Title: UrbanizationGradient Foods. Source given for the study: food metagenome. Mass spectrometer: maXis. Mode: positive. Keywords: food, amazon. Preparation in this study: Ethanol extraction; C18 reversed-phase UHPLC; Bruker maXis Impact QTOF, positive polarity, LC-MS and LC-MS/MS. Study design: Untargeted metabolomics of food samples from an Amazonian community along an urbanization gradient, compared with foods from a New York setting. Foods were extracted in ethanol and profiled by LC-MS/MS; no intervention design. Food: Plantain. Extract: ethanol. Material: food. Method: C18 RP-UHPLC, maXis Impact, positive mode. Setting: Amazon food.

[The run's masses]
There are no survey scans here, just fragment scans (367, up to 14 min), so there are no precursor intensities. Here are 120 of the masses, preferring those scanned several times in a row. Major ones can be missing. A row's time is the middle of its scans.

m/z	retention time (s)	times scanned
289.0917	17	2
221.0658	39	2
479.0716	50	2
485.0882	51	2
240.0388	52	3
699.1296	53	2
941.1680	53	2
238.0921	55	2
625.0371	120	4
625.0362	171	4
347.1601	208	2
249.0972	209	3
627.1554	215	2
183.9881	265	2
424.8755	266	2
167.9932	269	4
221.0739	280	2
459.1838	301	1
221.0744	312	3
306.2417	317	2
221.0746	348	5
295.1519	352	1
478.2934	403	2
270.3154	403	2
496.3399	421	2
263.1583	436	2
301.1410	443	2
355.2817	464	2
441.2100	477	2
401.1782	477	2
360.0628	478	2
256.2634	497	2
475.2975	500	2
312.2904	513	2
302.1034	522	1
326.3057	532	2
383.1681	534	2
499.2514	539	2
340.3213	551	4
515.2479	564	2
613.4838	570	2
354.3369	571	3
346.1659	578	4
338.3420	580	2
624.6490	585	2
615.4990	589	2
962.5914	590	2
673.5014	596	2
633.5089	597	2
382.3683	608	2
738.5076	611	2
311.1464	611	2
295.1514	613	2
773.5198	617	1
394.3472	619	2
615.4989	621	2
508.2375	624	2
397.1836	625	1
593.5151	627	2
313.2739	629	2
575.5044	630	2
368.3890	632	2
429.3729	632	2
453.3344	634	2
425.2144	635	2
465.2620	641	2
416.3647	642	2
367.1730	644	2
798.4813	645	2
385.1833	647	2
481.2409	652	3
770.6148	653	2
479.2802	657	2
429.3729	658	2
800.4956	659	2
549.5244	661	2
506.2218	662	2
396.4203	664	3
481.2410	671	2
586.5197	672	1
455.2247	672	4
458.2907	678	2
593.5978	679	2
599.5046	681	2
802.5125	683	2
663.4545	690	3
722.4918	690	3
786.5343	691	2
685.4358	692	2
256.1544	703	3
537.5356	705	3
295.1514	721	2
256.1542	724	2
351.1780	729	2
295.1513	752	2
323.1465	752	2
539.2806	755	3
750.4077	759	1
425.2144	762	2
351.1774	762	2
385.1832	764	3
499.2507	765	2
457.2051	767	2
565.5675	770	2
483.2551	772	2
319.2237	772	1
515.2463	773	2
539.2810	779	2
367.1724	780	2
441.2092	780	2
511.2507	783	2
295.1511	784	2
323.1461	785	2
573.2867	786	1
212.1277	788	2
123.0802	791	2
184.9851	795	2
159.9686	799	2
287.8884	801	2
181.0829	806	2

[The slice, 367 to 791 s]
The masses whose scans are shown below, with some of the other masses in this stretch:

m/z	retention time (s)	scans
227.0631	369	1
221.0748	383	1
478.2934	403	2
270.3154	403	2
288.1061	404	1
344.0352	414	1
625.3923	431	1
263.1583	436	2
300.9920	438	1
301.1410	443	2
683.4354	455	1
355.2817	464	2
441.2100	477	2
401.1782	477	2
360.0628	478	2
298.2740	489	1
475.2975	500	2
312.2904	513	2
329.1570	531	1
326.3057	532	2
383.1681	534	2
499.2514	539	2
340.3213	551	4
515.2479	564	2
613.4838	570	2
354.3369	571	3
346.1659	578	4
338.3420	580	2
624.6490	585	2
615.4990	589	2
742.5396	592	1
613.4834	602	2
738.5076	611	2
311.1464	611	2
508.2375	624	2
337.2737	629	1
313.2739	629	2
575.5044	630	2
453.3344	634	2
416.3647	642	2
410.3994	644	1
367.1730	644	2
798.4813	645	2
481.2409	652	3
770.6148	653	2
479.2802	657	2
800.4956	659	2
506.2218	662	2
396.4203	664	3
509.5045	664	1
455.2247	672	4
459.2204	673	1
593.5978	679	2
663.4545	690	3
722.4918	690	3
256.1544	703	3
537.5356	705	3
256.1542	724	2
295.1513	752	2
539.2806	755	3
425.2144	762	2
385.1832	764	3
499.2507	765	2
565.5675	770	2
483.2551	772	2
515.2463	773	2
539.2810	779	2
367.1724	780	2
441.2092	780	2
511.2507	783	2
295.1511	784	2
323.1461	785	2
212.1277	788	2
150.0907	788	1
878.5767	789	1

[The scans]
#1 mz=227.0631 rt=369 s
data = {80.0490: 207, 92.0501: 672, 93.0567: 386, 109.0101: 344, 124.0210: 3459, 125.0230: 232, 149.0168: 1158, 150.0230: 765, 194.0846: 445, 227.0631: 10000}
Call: Tentatively N-phenyl-1,3-benzothiazol-2-amine, c1ccc(Nc2nc3ccccc3s2)cc1 (C13H10N2S, [M+H]+). Confidence 0.56. Class: Benzothiazoles.
Annotated peaks: 80.0490 C5H6N+; 92.0501 C6H6N+; 93.0567 C6H7N+•; 109.0101 C6H5S+; 124.0210 C6H6NS+; 149.0168 C7H5N2S+ (loss of C6H6); 194.0846 C13H10N2+•; 227.0631 precursor
Structure candidates for C13H10N2S [M+H]+, most likely first: N-phenyl-1,3-benzothiazol-2-amine, c1ccc(Nc2nc3ccccc3s2)cc1 0.56; something else 0.44

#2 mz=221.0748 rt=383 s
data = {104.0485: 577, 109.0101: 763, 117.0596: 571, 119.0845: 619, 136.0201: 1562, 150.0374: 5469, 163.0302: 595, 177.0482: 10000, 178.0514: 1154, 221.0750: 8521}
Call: [M+H]+ of C11H12N2OS; a weak lead is 2-(4-Morpholinyl)benzothiazole, c1ccc2sc(N3CCOCC3)nc2c1 or something close to it. This spectrum alone may not be enough to confirm it. Confidence 0.55.
Annotated peaks: 109.0101 C6H5S+; 150.0374 C8H8NS+ (loss of C3H5NO); 177.0482 C9H9N2S+ (loss of C2H4O); 221.0750 precursor
Structure candidates for C11H12N2OS [M+H]+, most likely first: 2-(4-Morpholinyl)benzothiazole, c1ccc2sc(N3CCOCC3)nc2c1 0.40; something else 0.60

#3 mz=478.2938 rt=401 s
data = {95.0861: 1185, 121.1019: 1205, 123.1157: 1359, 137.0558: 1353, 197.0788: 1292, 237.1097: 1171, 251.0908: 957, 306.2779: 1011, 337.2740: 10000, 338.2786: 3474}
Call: Lipid: LPE 18:2 (C23H44NO7P, [M+H]+).
Annotated peaks: 95.0861 C7H11+; 121.1019 C9H13+; 306.2779 C20H36NO+; 337.2740 C21H37O3+

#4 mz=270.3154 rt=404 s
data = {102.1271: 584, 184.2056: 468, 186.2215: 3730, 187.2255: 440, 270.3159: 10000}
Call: Composition C18H40N+; not identified further. Confidence 0.91. Class: Organonitrogen compounds. A better scan would help confirm this.
Annotated peaks: 102.1271 C6H16N+; 184.2056 C12H26N+ (loss of C6H14); 186.2215 C12H28N+ (loss of C6H12); 270.3159 precursor

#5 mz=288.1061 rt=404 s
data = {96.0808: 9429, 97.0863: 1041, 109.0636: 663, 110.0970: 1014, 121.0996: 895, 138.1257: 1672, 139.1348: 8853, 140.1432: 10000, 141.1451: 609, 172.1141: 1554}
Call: Tentative formulas, best first: C16H18NO2S+ 0.54; C10H19NNaO7+ 0.27. Top candidate: [M+H]+ of C16H17NO2S. Under C16H18NO2S+: peaks explained: 110.0970 C7H12N+, 96.0808 C6H10N+.

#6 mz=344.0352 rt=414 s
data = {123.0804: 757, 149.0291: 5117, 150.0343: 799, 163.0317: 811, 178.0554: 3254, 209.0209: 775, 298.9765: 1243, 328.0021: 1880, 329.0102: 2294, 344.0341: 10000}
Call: Ion formula probably C16H14N3S3+. Confidence 0.59. Class: Benzothiazoles.
Annotated peaks: 149.0291 C8H7NS+•; 163.0317 C8H7N2S+; 178.0554 C9H10N2S+•; 209.0209 C9H9N2S2+; 328.0021 C15H10N3S3+ (loss of CH4); 329.0102 C15H11N3S3+•; 344.0341 precursor
Structure candidates for C16H13N3S3 [M+H]+, most likely first: CSc1cccc2sc(Nc3ccc4nc(C)sc4c3)nc12 0.08; CSc1ccc2nc(Nc3ccc4nc(C)sc4c3)sc2c1 0.04; something else 0.88

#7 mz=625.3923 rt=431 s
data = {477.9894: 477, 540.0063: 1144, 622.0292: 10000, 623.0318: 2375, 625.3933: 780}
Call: Ion formula probably C34H57O10+. This spectrum alone may not be enough to confirm it. Much of the strong signal is not assigned to this ion.

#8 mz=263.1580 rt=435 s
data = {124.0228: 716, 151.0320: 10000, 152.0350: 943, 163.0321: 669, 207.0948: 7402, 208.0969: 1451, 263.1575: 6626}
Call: Tentatively N,N-dibutyl-1,3-benzothiazol-2-amine, CCCCN(CCCC)c1nc2ccccc2s1 (C15H22N2S, [M+H]+). Confidence 0.52. Class: Benzothiazoles.
Annotated peaks: 151.0320 C7H7N2S+; 163.0321 C8H7N2S+; 207.0948 C11H15N2S+ (loss of C4H8); 263.1575 precursor
Structure candidates for C15H22N2S [M+H]+, most likely first: N,N-dibutyl-1,3-benzothiazol-2-amine, CCCCN(CCCC)c1nc2ccccc2s1 0.52; N,N-bis(2-methylpropyl)-1,3-benzothiazol-2-amine, CC(C)CN(CC(C)C)c1nc2ccccc2s1 0.04; something else 0.44

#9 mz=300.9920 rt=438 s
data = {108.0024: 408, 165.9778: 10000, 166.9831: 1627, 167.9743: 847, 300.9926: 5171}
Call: C14H9N2S3+; most likely C14H8N2S3 as [M+H]+. No structure assigned. Confidence 0.96.
Annotated peaks: 165.9778 C7H4NS2+; 300.9926 precursor
Structure candidates for C14H8N2S3 [M+H]+, most likely first: 2-(1,3-benzothiazol-2-ylsulfanyl)-1,3-benzothiazole, c1ccc2sc(Sc3nc4ccccc4s3)nc2c1 0.35; 1-isothiocyanato-4-(4-isothiocyanatophenyl)sulfanylbenzene, S=C=Nc1ccc(Sc2ccc(N=C=S)cc2)cc1 0.06; something else 0.59

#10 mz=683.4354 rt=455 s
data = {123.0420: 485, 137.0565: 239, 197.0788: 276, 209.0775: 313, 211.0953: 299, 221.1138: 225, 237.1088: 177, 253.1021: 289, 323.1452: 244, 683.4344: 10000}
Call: Ion formula probably C35H64NaO11+. This ion alone may not settle the call. Confidence 0.66.
Annotated peaks: 211.0953 C9H16NaO4+; 221.1138 C11H18NaO3+; 253.1021 C20H13+; 683.4344 precursor

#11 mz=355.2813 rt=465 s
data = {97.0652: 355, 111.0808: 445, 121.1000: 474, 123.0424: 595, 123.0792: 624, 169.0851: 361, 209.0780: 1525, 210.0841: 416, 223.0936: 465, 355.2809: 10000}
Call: Small ions: 111.0808 C7H11O+, 97.0652 C6H9O+.

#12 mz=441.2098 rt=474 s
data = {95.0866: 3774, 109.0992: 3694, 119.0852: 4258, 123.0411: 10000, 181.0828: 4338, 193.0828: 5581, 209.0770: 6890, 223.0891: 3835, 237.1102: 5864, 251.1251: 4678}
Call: Small ions: 119.0852 C9H11+.

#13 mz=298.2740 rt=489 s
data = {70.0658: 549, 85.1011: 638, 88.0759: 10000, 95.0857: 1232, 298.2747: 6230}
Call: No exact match. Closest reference: Thr-C14:0, CCCCCCCCCCCCCC(=O)NC(C(=O)O)C(C)O ([M+H]+ 330.2639), shifted by -31.9898 (-O2). (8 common, 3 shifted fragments) Formula C18H35NO2, [M+H]+. Probably two oxygens fewer; the site is not known. Treat the relationship as a lead only.
Annotated peaks: 70.0658 C4H8N+; 85.1011 C6H13+; 88.0759 C4H10NO+; 95.0857 C7H11+; 298.2747 precursor

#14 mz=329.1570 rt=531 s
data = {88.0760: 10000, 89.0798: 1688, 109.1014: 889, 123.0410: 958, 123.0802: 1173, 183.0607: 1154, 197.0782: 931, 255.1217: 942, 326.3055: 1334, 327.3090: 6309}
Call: Small ions: 109.1014 C8H13+, 88.0760 C4H10NO+.

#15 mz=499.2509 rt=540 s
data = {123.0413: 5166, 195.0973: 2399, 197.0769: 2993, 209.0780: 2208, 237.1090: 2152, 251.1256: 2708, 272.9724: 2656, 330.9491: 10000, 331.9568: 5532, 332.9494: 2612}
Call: Unassigned.

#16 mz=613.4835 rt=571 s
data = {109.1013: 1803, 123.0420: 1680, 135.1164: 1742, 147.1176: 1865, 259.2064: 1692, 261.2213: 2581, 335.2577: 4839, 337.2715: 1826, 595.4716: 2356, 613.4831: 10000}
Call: C39H65O5+; most likely C39H64O5 as [M+H]+. No structure assigned. Confidence 0.93. Class: Glycerolipids.
Annotated peaks: 109.1013 C8H13+; 135.1164 C10H15+; 147.1176 C11H15+; 259.2064 C18H27O+; 261.2213 C18H29O+; 335.2577 C21H35O3+; 595.4716 C39H63O4+ (loss of H2O); 613.4831 precursor

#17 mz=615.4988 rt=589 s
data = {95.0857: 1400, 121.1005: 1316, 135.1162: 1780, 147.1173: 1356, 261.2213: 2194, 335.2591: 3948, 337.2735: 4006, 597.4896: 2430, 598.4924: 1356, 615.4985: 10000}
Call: Composition C39H67O5+; not identified further. Confidence 1.00. Class: Glycerolipids.
Annotated peaks: 95.0857 C7H11+; 121.1005 C9H13+; 135.1162 C10H15+; 147.1173 C11H15+; 261.2213 C18H29O+; 335.2591 C21H35O3+; 337.2735 C21H37O3+; 597.4896 C39H65O4+ (loss of H2O); 598.4924 C39H66O4+•; 615.4985 precursor

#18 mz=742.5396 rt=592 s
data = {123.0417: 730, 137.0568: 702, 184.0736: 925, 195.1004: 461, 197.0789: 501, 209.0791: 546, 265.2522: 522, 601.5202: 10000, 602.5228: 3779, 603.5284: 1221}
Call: Composition C41H77NO8P+; not identified further. Confidence 0.99. Class: Glycerophospholipids.
Annotated peaks: 184.0736 C5H15NO4P+; 265.2522 C18H33O+; 601.5202 C39H69O4+

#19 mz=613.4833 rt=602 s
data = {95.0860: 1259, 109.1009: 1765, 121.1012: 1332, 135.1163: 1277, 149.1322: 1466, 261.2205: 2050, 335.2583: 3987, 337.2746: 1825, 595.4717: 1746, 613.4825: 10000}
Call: Composition C39H65O5+; not identified further. Confidence 1.00. Class: Glycerolipids.
Annotated peaks: 95.0860 C7H11+; 109.1009 C8H13+; 121.1012 C9H13+; 135.1163 C10H15+; 149.1322 C11H17+; 261.2205 C18H29O+; 335.2583 C21H35O3+; 337.2746 C21H37O3+; 595.4717 C39H63O4+ (loss of H2O); 613.4825 precursor

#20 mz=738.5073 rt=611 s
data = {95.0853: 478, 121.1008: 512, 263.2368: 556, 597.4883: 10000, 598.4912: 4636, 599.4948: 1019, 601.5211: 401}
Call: [M+H]+ of PE 36:5, C41H72NO8P (rule-based lipid annotation). Only the total of carbons and double bonds is known.
Annotated peaks: 95.0853 C7H11+; 121.1008 C9H13+; 263.2368 C18H31O+; 597.4883 C39H65O4+; 601.5211 C39H69O4+

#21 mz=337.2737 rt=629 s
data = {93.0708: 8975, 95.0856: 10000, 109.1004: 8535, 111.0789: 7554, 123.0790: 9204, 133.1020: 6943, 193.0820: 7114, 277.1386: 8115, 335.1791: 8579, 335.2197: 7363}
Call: Composition C21H37O3+; not identified further.

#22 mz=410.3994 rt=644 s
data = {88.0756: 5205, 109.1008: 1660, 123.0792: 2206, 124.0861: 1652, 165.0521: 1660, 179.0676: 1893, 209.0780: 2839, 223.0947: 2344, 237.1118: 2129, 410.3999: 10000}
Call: Small ions: 124.0861 C6H10N3+, 109.1008 C8H13+, 88.0756 C4H10NO+.

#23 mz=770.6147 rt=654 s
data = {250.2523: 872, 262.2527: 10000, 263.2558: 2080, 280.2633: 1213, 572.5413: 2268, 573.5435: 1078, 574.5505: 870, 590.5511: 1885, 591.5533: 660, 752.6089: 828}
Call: [M+H]+ of HexCer 38:2;O3, C44H83NO9. Confidence 0.98.
Annotated peaks: 250.2523 C17H32N+; 262.2527 C18H32N+; 280.2633 C18H34NO+; 572.5413 C38H70NO2+; 590.5511 C38H72NO3+

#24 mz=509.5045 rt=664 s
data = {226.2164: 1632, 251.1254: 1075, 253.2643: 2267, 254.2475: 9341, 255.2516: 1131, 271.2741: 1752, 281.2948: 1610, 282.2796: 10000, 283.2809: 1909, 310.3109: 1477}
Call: C32H65N2O2+; most likely C32H64N2O2 as [M+H]+. No structure assigned. Confidence 0.90. Class: Fatty Acyls.
Annotated peaks: 226.2164 C14H28NO+; 253.2643 C16H33N2+; 254.2475 C16H32NO+; 271.2741 C16H35N2O+; 281.2948 C18H37N2+; 282.2796 C18H36NO+; 310.3109 C20H40NO+
Structure candidates for C32H64N2O2 [M+H]+, most likely first: N-[2-(tetradecanoylamino)ethyl]hexadecanamide, CCCCCCCCCCCCCCCC(=O)NCCNC(=O)CCCCCCCCCCCCC 0.50; something else 0.50

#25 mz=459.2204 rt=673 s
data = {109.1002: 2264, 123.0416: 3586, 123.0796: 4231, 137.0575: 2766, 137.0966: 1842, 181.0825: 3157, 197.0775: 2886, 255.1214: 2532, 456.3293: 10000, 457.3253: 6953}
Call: Small ions: 137.0966 C9H13O+.

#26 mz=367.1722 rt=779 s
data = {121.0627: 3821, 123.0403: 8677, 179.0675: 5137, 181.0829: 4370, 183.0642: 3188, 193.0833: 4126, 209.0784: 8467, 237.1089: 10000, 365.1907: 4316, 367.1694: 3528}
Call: Ion formula probably C17H28NaO7+. This spectrum alone may not be enough to confirm it. Confidence 0.65.
Annotated peaks: 121.0627 C6H10NaO+; 179.0675 C8H12NaO3+; 367.1694 precursor

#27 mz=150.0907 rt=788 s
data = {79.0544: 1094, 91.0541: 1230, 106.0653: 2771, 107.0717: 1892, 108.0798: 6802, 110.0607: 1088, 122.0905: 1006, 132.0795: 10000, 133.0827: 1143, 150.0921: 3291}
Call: Precursor loses H2O to 132.0795, C2H2O to 108.0798. Small ions: 110.0607 C6H8NO+, 106.0653 C7H8N+, 91.0541 C7H7+, 79.0544 C6H7+.

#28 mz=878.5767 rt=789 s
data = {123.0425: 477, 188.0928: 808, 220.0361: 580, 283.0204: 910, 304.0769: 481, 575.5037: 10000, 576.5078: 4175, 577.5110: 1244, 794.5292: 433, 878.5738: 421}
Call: Composition C45H85NO13P+; not identified further. Confidence 1.00. Class: Glycerophospholipids.
Annotated peaks: 188.0928 C8H14NO4+; 220.0361 C7H11NO5P+; 283.0204 C8H12O9P+; 575.5037 C37H67O4+; 878.5738 precursor

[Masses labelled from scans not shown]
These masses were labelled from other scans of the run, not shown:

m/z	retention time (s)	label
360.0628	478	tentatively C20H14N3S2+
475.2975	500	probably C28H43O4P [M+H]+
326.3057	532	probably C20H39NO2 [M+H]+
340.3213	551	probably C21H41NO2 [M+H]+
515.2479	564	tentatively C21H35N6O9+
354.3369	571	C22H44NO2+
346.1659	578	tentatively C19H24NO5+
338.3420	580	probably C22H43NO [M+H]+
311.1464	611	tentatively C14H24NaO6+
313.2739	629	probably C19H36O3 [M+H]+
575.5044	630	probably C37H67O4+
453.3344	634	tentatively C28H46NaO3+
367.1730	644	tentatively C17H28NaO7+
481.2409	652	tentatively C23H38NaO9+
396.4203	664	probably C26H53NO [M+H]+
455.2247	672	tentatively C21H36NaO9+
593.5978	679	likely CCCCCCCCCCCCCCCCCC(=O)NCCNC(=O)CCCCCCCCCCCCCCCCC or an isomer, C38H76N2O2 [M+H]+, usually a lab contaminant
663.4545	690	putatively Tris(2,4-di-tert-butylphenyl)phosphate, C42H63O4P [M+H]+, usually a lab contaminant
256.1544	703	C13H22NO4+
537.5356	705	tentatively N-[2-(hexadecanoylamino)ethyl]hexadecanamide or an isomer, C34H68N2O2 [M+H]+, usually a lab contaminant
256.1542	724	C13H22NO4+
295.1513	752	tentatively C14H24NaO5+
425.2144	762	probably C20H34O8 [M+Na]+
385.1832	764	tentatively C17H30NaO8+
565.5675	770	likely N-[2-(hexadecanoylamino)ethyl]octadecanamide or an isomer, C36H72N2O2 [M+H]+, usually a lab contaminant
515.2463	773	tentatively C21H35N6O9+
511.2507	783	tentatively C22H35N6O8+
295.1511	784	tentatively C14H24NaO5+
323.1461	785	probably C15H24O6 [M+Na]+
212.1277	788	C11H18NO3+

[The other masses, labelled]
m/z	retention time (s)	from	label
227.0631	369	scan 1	tentatively N-phenyl-1,3-benzothiazol-2-amine, C13H10N2S [M+H]+, usually a lab contaminant
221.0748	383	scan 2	tentatively 2-(4-Morpholinyl)benzothiazole or an isomer, C11H12N2OS [M+H]+, usually a lab contaminant
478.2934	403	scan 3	LPE 18:2, C23H44NO7P [M+H]+
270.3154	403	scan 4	probably C18H40N+
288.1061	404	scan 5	unknown
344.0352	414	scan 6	tentatively C16H14N3S3+
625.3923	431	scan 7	tentatively C34H57O10+ (the spectrum may be mixed)
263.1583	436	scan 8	tentatively N,N-dibutyl-1,3-benzothiazol-2-amine, C15H22N2S [M+H]+, usually a lab contaminant
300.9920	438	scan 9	probably C14H8N2S3 [M+H]+
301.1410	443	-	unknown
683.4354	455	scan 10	tentatively C35H64NaO11+
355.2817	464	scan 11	unknown
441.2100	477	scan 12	unknown
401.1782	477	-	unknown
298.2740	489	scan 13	probably C18H35NO2 [M+H]+
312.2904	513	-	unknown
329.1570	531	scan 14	unknown
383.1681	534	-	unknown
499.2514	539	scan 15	unknown
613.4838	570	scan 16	probably C39H64O5 [M+H]+
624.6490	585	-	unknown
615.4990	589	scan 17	C39H67O5+
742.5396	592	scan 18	C41H77NO8P+
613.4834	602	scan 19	C39H65O5+
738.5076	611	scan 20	PE 36:5, C41H72NO8P [M+H]+
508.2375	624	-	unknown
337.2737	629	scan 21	probably C21H37O3+
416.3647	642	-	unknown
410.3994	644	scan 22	unknown
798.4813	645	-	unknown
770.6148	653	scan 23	HexCer 38:2;O3, C44H83NO9 [M+H]+
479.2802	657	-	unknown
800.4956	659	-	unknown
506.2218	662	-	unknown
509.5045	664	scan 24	probably C32H64N2O2 [M+H]+
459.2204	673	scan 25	unknown
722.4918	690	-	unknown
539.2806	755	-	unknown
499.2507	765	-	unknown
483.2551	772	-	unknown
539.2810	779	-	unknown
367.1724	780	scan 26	tentatively C17H28NaO7+
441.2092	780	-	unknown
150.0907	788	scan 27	unknown
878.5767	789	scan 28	C45H85NO13P+